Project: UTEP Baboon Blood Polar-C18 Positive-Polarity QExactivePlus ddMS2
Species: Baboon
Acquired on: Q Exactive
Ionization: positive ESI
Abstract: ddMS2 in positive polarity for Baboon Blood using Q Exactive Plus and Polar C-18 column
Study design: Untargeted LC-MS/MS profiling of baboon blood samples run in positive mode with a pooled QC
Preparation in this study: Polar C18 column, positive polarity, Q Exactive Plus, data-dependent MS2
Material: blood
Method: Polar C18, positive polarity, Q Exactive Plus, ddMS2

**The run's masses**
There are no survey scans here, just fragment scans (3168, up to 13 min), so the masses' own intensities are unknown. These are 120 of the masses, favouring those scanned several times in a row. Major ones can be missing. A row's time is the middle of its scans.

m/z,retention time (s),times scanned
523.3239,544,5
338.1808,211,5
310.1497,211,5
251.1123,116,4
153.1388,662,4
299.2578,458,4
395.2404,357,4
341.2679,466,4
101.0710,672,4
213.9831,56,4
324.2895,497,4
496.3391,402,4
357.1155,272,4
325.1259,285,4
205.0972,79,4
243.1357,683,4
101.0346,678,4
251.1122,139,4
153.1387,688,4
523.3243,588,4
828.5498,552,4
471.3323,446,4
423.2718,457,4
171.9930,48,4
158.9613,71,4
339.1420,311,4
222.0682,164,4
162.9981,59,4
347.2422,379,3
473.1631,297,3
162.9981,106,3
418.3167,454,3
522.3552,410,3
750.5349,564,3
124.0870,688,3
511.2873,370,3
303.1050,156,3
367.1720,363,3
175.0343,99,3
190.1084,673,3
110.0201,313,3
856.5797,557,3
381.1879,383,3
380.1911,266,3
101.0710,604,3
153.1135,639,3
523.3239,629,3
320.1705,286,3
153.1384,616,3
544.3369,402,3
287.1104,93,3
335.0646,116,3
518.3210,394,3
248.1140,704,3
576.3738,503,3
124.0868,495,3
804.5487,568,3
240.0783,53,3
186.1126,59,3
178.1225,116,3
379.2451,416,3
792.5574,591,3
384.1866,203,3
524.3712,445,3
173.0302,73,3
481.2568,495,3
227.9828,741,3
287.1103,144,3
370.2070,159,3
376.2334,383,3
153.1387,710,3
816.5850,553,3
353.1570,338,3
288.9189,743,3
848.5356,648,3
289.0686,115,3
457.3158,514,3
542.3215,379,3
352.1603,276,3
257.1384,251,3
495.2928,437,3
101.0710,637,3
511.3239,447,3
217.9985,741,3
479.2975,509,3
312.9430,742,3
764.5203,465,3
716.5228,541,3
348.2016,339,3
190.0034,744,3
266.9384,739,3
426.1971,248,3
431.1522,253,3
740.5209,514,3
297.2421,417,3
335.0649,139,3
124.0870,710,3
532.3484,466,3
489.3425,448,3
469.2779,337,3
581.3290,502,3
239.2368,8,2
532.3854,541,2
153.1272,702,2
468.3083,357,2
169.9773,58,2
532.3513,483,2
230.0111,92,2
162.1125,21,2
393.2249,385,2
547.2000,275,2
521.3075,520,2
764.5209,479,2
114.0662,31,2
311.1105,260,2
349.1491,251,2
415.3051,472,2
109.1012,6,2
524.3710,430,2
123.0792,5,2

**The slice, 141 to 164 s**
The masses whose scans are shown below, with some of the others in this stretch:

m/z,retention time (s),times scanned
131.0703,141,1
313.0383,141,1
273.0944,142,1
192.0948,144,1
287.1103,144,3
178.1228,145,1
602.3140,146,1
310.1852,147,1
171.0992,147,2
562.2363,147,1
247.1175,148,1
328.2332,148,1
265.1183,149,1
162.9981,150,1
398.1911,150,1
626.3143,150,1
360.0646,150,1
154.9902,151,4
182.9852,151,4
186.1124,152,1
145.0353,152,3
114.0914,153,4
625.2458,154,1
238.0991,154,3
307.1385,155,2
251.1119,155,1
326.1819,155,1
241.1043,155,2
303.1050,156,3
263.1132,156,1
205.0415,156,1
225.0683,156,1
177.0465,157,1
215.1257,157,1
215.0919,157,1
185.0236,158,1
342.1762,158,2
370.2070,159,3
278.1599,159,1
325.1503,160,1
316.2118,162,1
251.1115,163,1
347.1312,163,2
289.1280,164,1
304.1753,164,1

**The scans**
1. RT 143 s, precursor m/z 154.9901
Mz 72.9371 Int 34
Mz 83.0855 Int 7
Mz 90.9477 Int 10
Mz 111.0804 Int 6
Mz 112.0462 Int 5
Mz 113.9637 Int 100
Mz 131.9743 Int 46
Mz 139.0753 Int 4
Likely inorganic or metal-containing ion. (p = 0.80)

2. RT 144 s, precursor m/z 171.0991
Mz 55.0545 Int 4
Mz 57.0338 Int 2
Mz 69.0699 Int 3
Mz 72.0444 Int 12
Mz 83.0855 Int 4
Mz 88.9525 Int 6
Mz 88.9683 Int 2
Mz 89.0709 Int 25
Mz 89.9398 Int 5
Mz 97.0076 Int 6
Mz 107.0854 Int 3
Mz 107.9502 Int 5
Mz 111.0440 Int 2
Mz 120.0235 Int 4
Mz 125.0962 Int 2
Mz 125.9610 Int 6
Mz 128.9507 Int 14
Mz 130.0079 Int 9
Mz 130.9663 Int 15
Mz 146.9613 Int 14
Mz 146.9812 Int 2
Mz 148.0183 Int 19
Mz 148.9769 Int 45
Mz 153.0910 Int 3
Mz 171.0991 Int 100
Ion formula C7H16NaO3+; adduct and structure open. This ion alone may not settle the call.

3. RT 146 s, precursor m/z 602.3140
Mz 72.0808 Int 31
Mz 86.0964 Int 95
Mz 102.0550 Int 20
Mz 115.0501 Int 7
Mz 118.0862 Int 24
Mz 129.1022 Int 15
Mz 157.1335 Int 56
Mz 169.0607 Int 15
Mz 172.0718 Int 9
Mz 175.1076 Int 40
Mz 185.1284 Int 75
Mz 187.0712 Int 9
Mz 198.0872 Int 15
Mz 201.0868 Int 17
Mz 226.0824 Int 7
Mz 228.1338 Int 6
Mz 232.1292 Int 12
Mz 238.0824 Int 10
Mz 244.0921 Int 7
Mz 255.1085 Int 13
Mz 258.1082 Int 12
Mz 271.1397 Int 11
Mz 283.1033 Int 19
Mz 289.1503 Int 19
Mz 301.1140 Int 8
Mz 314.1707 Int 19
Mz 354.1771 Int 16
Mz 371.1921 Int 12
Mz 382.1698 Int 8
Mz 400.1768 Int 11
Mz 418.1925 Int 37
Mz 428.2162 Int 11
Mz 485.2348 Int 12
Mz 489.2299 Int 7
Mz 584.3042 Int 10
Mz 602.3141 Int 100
Likely formula C25H43N7O10 ([M+H]+, ion C25H44N7O10+). (p = 0.98). Likely class: Polypeptides.
Peak assignments: 72.0808 = C4H10N+; 86.0964 = C5H12N+; 102.0550 = C4H8NO2+; 115.0501 = C4H7N2O2+; 118.0862 = C5H12NO2+; 129.1022 = C6H13N2O+; 157.1335 = C8H17N2O+; 169.0607 = C7H9N2O3+; 172.0718 = C6H10N3O3+; 175.1076 = C7H15N2O3+; 185.1284 = C9H17N2O2+; 187.0712 = C7H11N2O4+; 198.0872 = C8H12N3O3+; 201.0868 = C8H13N2O4+; 226.0824 = C9H12N3O4+; 228.1338 = C10H18N3O3+; 232.1292 = C9H18N3O4+; 238.0824 = C10H12N3O4+; 244.0921 = C9H14N3O5+; 255.1085 = C10H15N4O4+; 258.1082 = C10H16N3O5+; 289.1503 = C11H21N4O5+; 314.1707 = C14H24N3O5+; 382.1698 = C15H28NO10+; 418.1925 = C16H28N5O8+; 428.2162 = C23H30N3O5+; 485.2348 = C20H33N6O8+; 489.2299 = C19H33N6O9+; 584.3042 = C25H42N7O9+; 602.3141 = C25H44N7O10+ precursor
Ranked candidates for C25H43N7O10 [M+H]+: 11% CC(C)CC(N)C(=O)NC(C)C(=O)NC(CCC(=O)O)C(=O)NCC(=O)NCC(=O)NCC(=O)NC(C(=O)O)C(C)C (in silico); 89% none of these

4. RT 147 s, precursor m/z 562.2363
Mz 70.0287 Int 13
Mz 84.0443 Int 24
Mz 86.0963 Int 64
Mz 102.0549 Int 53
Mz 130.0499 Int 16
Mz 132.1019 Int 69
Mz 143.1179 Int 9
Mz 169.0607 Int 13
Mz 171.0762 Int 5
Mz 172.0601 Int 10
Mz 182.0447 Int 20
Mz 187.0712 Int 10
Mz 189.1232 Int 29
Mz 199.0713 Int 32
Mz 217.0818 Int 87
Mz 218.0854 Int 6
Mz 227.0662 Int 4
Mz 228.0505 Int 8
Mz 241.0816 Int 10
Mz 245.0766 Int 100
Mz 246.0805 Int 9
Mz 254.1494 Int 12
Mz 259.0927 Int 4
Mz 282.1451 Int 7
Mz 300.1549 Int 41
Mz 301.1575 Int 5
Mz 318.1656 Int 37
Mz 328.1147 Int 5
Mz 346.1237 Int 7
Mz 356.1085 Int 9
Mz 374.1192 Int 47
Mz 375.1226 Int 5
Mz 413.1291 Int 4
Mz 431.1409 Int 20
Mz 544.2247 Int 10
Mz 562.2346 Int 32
Likely formula C22H35N5O12 ([M+H]+, ion C22H36N5O12+). (p = 1.00). Likely class: Polypeptides.
Peak assignments: 70.0287 = C3H4NO+; 84.0443 = C4H6NO+; 86.0963 = C5H12N+; 102.0549 = C4H8NO2+; 130.0499 = C5H8NO3+; 132.1019 = C6H14NO2+; 143.1179 = C7H15N2O+; 169.0607 = C7H9N2O3+; 171.0762 = C7H11N2O3+; 172.0601 = C7H10NO4+; 182.0447 = C8H8NO4+; 187.0712 = C7H11N2O4+; 189.1232 = C8H17N2O3+; 199.0713 = C8H11N2O4+; 217.0818 = C8H13N2O5+; 227.0662 = C9H11N2O5+; 241.0816 = C10H13N2O5+; 245.0766 = C9H13N2O6+; 254.1494 = C12H20N3O3+; 259.0927 = C10H15N2O6+; 282.1451 = C13H20N3O4+; 300.1549 = C13H22N3O5+; 318.1656 = C13H24N3O6+; 328.1147 = C13H18N3O7+; 346.1237 = C13H20N3O8+; 356.1085 = C14H18N3O8+; 374.1192 = C14H20N3O9+; 413.1291 = C16H21N4O9+; 431.1409 = C16H23N4O10+; 544.2247 = C22H34N5O11+; 562.2346 = C22H36N5O12+ precursor

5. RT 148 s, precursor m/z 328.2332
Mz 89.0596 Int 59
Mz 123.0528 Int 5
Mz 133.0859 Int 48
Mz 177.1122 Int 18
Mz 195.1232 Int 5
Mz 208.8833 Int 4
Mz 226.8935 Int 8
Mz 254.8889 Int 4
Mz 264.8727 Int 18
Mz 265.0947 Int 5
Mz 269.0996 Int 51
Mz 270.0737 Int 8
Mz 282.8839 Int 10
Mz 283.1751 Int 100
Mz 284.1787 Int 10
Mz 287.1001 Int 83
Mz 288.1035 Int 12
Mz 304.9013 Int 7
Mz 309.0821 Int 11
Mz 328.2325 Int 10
[M+NH4]+ of C14H30O7; best candidate, uncertain: CCOCCOCCOCCOCCOCCOCCO. (p = 0.57). Likely class: Organooxygen compounds. A better scan would help confirm this.
Peak assignments: 89.0596 = C4H9O2+; 133.0859 = C6H13O3+; 177.1122 = C8H17O4+; 195.1232 = C8H19O5+; 283.1751 = C12H27O7+; 328.2325 = C14H34NO7+ precursor
Ranked candidates for C14H30O7 [M+NH4]+: 57% CCOCCOCCOCCOCCOCCOCCO; 43% none of these

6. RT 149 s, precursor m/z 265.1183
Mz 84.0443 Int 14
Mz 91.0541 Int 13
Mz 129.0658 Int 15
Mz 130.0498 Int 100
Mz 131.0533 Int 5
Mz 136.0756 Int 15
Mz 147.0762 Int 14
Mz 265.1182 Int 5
Level 2: Phenylacetylglutamine | C13H16N2O4 | [M+H]+ | N=C(O)CCC(N=C(O)Cc1ccccc1)C(=O)O. (Organic acids and derivatives / Carboxylic acids and derivatives).
Peak assignments: 84.0443 = C4H6NO+; 91.0541 = C7H7+ benzyl/tropylium; 129.0658 = C5H9N2O2+; 130.0498 = C5H8NO3+; 136.0756 = C8H10NO+; 147.0762 = C5H11N2O3+; 265.1182 = C13H17N2O4+ precursor

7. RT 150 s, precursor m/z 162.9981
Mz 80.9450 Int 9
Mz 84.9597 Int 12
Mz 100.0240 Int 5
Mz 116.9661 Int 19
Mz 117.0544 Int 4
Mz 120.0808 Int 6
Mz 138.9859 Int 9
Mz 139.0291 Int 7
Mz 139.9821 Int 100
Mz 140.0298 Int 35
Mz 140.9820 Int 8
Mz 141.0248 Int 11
Likely inorganic or metal-containing ion. (p = 0.80)

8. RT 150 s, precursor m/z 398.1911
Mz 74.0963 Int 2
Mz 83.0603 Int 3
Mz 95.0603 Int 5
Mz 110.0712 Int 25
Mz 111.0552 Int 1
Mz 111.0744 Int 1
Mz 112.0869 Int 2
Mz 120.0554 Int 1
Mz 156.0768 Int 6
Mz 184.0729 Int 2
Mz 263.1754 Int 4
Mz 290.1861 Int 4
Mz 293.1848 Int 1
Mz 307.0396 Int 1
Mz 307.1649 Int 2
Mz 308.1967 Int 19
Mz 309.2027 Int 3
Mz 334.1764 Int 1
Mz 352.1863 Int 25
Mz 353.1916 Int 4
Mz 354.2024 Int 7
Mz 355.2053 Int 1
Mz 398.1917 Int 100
Likely formula C18H27N3O7 ([M+H]+, ion C18H28N3O7+). (p = 0.90).
Peak assignments: 74.0963 = C4H12N+; 83.0603 = C4H7N2+; 95.0603 = C5H7N2+; 110.0712 = C5H8N3+; 111.0552 = C5H7N2O+; 112.0869 = C5H10N3+; 120.0554 = C6H6N3+; 156.0768 = C6H10N3O2+; 263.1754 = C15H23N2O2+; 290.1861 = C16H24N3O2+; 293.1848 = C16H25N2O3+; 307.1649 = C16H23N2O4+; 308.1967 = C16H26N3O3+; 334.1764 = C17H24N3O4+; 352.1863 = C17H26N3O5+; 354.2024 = C17H28N3O5+; 398.1917 = C18H28N3O7+ precursor
Ranked candidates for C18H27N3O7 [M+H]+: 17% O=C(CCCCCCCCC(C(=O)O)C(=O)O)NC(Cc1cnc[nH]1)C(=O)O (in silico); 83% none of these

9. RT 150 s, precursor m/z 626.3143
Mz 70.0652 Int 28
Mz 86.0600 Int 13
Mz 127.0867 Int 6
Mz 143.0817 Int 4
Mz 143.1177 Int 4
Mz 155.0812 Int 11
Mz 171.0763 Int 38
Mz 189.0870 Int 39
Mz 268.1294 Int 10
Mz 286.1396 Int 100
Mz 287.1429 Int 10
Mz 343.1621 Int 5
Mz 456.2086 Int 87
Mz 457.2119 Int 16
Tentative composition C27H44N7O10+. (p = 0.66).
Peak assignments: 70.0652 = C4H8N+; 86.0600 = C4H8NO+; 127.0867 = C6H11N2O+; 143.0817 = C6H11N2O2+; 143.1177 = C7H15N2O+; 155.0812 = C7H11N2O2+; 171.0763 = C7H11N2O3+; 189.0870 = C7H13N2O4+; 286.1396 = C12H20N3O5+; 456.2086 = C19H30N5O8+

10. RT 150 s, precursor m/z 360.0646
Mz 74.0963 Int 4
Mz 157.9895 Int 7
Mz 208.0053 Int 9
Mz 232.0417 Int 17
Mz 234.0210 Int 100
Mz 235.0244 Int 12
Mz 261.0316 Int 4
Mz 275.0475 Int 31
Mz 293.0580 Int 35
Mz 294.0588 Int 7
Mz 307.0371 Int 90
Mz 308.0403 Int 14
Likely iron adduct ion: FeC15H18N3O4+. (p = 0.63)

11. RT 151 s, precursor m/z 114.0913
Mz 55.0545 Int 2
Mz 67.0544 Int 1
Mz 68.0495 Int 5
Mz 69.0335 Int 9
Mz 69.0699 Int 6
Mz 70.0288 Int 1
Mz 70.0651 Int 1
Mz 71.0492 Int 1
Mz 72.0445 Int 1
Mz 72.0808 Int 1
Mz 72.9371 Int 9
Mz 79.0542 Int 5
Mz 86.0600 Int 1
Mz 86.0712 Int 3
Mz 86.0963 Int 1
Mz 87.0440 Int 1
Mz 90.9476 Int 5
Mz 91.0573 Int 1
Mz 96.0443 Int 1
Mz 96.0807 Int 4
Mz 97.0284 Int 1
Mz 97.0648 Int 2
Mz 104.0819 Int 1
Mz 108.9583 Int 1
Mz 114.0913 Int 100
Likely formula C6H11NO ([M+H]+, ion C6H12NO+). (p = 0.77).
Peak assignments: 55.0545 = C4H7+; 67.0544 = C5H7+; 68.0495 = C4H6N+; 69.0335 = C4H5O+; 69.0699 = C5H9+; 70.0288 = C3H4NO+; 70.0651 = C4H8N+; 71.0492 = C4H7O+; 72.0445 = C3H6NO+; 72.0808 = C4H10N+; 79.0542 = C6H7+; 86.0600 = C4H8NO+; 86.0963 = C5H12N+; 96.0807 = C6H10N+; 97.0648 = C6H9O+; 114.0913 = C6H12NO+ precursor
Ranked candidates for C6H11NO [M+H]+: 25% Caprolactam, OC1=NCCCCC1; 5% 3-iminohexan-2-one, CCCC(=N)C(C)=O; 70% none of these

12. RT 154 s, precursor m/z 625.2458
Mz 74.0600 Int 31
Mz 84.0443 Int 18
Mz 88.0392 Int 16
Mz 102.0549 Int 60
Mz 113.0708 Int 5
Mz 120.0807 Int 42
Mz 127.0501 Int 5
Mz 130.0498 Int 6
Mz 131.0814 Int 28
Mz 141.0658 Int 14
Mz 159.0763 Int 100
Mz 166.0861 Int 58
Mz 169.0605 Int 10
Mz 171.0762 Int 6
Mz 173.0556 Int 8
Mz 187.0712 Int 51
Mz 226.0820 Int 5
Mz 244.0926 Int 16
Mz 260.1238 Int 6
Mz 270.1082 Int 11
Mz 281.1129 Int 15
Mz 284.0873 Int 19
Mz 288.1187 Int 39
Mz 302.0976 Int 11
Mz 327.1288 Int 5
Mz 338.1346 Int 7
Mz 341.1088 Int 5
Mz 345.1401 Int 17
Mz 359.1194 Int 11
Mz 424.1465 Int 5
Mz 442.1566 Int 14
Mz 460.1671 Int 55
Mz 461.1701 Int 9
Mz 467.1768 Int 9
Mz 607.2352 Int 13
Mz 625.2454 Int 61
Likely formula C26H36N6O12 ([M+H]+, ion C26H37N6O12+). (p = 0.99). Likely class: Polypeptides.
Peak assignments: 74.0600 = C3H8NO+; 84.0443 = C4H6NO+; 88.0392 = C3H6NO2+; 102.0549 = C4H8NO2+; 113.0708 = C5H9N2O+; 120.0807 = C8H10N+; 127.0501 = C5H7N2O2+; 130.0498 = C5H8NO3+; 131.0814 = C5H11N2O2+; 141.0658 = C6H9N2O2+; 159.0763 = C6H11N2O3+; 166.0861 = C9H12NO2+; 169.0605 = C7H9N2O3+; 171.0762 = C7H11N2O3+; 173.0556 = C6H9N2O4+; 187.0712 = C7H11N2O4+; 226.0820 = C9H12N3O4+; 244.0926 = C9H14N3O5+; 260.1238 = C10H18N3O5+; 270.1082 = C11H16N3O5+; 281.1129 = C13H17N2O5+; 284.0873 = C11H14N3O6+; 288.1187 = C11H18N3O6+; 302.0976 = C11H16N3O7+; 338.1346 = C15H20N3O6+; 442.1566 = C17H24N5O9+; 460.1671 = C17H26N5O10+; 467.1768 = C20H27N4O9+; 607.2352 = C26H35N6O11+; 625.2454 = C26H37N6O12+ precursor
Ranked candidates for C26H36N6O12 [M+H]+: 17% CC(O)C(N)C(=O)NCC(=O)NC(CCC(=O)O)C(=O)NCC(=O)NC(CC(=O)O)C(=O)NC(Cc1ccccc1)C(=O)O (in silico); 83% none of these

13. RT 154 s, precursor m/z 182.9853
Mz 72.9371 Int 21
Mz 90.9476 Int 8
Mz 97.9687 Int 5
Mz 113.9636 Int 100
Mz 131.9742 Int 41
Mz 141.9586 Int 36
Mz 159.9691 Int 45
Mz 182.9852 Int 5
Likely inorganic or metal-containing ion. (p = 0.80)

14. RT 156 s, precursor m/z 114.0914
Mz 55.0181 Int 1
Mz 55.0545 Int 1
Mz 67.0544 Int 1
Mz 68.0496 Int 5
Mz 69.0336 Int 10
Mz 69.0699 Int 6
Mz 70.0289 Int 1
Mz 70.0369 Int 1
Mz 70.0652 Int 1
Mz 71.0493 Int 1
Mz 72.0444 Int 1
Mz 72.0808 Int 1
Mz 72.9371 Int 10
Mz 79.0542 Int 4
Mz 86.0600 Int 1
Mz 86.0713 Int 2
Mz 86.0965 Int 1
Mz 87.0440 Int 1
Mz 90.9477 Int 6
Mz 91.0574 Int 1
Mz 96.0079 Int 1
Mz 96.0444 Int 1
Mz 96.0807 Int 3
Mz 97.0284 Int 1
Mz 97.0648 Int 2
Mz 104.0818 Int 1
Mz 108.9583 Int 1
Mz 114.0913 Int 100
Likely formula C6H11NO ([M+H]+, ion C6H12NO+). (p = 0.77).
Peak assignments: 55.0181 = C3H3O+; 55.0545 = C4H7+; 67.0544 = C5H7+; 68.0496 = C4H6N+; 69.0336 = C4H5O+; 69.0699 = C5H9+; 70.0289 = C3H4NO+; 70.0652 = C4H8N+; 71.0493 = C4H7O+; 72.0444 = C3H6NO+; 72.0808 = C4H10N+; 79.0542 = C6H7+; 86.0600 = C4H8NO+; 86.0965 = C5H12N+; 96.0807 = C6H10N+; 97.0648 = C6H9O+; 114.0913 = C6H12NO+ precursor
Ranked candidates for C6H11NO [M+H]+: 25% Caprolactam, OC1=NCCCCC1; 5% 3-iminohexan-2-one, CCCC(=N)C(C)=O; 70% none of these

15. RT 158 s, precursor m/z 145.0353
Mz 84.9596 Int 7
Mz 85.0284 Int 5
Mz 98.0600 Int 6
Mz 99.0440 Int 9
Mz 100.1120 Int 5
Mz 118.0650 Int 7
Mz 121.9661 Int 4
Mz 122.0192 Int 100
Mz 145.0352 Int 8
By mass alone: 99.0440 C5H7O2+.

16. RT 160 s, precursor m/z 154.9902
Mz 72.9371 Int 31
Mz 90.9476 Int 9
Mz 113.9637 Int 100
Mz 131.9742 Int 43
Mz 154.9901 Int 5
Likely inorganic or metal-containing ion. (p = 0.80)

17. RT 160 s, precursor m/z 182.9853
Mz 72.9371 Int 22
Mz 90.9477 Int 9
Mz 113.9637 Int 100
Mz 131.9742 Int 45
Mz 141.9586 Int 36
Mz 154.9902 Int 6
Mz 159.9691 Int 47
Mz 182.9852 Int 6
Likely inorganic or metal-containing ion. (p = 0.80)

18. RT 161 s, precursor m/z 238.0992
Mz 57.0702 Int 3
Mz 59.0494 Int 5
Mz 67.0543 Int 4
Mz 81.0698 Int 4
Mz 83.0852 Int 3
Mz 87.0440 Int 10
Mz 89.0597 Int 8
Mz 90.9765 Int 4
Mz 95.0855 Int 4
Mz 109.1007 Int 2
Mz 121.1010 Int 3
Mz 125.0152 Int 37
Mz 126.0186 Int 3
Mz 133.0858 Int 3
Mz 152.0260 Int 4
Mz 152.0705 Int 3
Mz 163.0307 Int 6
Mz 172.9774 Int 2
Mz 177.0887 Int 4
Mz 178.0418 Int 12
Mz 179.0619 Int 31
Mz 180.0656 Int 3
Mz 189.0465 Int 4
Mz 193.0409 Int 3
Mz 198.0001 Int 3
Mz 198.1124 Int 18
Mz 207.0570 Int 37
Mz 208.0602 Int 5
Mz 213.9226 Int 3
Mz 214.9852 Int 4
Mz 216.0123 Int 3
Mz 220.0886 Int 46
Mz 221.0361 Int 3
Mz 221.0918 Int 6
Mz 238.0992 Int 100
[M+H]+ of C13H16ClNO, probably Ketamine, CNC1(c2ccccc2Cl)CCCCC1=O. (p = 0.81). Likely class: Benzene and substituted derivatives.
Peak assignments: 57.0702 = C4H9+; 59.0494 = C3H7O+; 67.0543 = C5H7+; 81.0698 = C6H9+; 83.0852 = C6H11+; 95.0855 = C7H11+; 109.1007 = C8H13+; 121.1010 = C9H13+; 125.0152 = C7H6Cl+ chlorobenzyl; 152.0260 = C8H7ClN+; 163.0307 = C10H8Cl+; 178.0418 = C10H9ClN+; 179.0619 = C11H12Cl+; 189.0465 = C12H10Cl+; 193.0409 = C11H10ClO+; 207.0570 = C12H12ClO+; 220.0886 = C13H15ClN+; 238.0992 = C13H17ClNO+ precursor
Ranked candidates for C13H16ClNO [M+H]+: 81% Ketamine, CNC1(c2ccccc2Cl)CCCCC1=O; 5% 1-(2-Chloro-N-methylbenzimidoyl)cyclopentanol, CN=C(c1ccccc1Cl)C1(O)CCCC1; 4% 1-(2-chlorophenyl)-2-methyliminocyclohexan-1-ol, CN=C1CCCCC1(O)c1ccccc1Cl; 10% none of these

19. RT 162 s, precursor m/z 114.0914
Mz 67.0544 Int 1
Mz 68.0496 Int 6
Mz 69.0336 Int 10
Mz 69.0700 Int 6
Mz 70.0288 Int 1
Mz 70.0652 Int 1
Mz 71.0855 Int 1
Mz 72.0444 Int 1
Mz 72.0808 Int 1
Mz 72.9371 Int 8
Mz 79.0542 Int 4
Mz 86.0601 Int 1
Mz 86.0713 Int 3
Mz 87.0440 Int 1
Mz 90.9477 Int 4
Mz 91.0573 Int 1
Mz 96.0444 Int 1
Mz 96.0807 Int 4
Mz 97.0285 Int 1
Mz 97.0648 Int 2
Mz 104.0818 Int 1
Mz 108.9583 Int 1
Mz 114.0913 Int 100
[M+H]+ of C6H11NO; best candidate, uncertain: Caprolactam, OC1=NCCCCC1. (p = 0.67).
Peak assignments: 67.0544 = C5H7+; 68.0496 = C4H6N+; 69.0336 = C4H5O+; 69.0700 = C5H9+; 70.0288 = C3H4NO+; 70.0652 = C4H8N+; 71.0855 = C5H11+; 72.0444 = C3H6NO+; 72.0808 = C4H10N+; 79.0542 = C6H7+; 86.0601 = C4H8NO+; 96.0807 = C6H10N+; 97.0648 = C6H9O+; 114.0913 = C6H12NO+ precursor
Ranked candidates: 67% Caprolactam, OC1=NCCCCC1 as [M+H]+; 4% Aminocaproic acid, NCCCCCC(=O)O as [M+H-H2O]+; 29% none of these

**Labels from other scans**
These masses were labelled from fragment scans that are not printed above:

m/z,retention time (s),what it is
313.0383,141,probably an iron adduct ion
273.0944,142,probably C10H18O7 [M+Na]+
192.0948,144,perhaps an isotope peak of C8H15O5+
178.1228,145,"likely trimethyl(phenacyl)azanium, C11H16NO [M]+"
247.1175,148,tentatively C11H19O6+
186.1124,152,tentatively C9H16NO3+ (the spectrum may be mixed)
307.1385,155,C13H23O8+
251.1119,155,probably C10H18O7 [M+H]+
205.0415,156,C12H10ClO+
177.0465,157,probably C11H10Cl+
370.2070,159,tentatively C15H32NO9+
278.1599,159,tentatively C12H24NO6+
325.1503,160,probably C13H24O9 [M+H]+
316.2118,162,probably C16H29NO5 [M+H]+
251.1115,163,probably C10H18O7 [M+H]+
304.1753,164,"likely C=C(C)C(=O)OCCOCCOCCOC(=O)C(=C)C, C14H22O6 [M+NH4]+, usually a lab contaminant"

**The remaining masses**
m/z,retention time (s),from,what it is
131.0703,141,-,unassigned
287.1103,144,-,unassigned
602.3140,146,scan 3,probably C25H43N7O10 [M+H]+
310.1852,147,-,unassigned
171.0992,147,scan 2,probably C7H16NaO3+
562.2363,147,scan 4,probably C22H35N5O12 [M+H]+
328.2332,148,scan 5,"tentatively CCOCCOCCOCCOCCOCCOCCO, C14H30O7 [M+NH4]+, usually a lab contaminant"
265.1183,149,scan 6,"putatively Phenylacetylglutamine, C13H16N2O4 [M+H]+"
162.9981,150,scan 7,probably an inorganic or metal-containing ion
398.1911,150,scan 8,probably C18H27N3O7 [M+H]+
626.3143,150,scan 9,tentatively C27H44N7O10+
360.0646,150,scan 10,probably an iron adduct ion
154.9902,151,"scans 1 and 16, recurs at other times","probably an inorganic or metal-containing ion (perhaps background, or a peak's tail)"
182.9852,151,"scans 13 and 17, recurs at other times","probably an inorganic or metal-containing ion (perhaps background, or a peak's tail)"
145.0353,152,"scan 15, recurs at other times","unassigned (perhaps background, or a peak's tail)"
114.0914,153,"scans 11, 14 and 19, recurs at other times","tentatively Caprolactam, C6H11NO [M+H]+, usually a lab contaminant (perhaps background, or a peak's tail)"
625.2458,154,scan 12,probably C26H36N6O12 [M+H]+
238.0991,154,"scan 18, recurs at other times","likely Ketamine, C13H16ClNO [M+H]+ (perhaps background, or a peak's tail)"
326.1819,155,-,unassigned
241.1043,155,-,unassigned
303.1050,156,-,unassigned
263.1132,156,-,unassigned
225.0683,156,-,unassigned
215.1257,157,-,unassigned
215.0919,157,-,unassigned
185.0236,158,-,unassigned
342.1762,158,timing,probably [M+NH4]+ of the molecule that gives 325.1503 (C13H24O9)
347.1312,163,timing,probably [M+Na]+ of the molecule that gives 325.1503 (C13H24O9)
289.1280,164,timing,probably [M+H-2H2O]+ of the molecule that gives 325.1503 (C13H24O9)

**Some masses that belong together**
- At 160 s, 4 masses probably come from one molecule, C13H24O9: 325.1503 [M+H]+, 347.1312 [M+Na]+, 342.1762 [M+NH4]+ and 289.1280 [M+H-2H2O]+.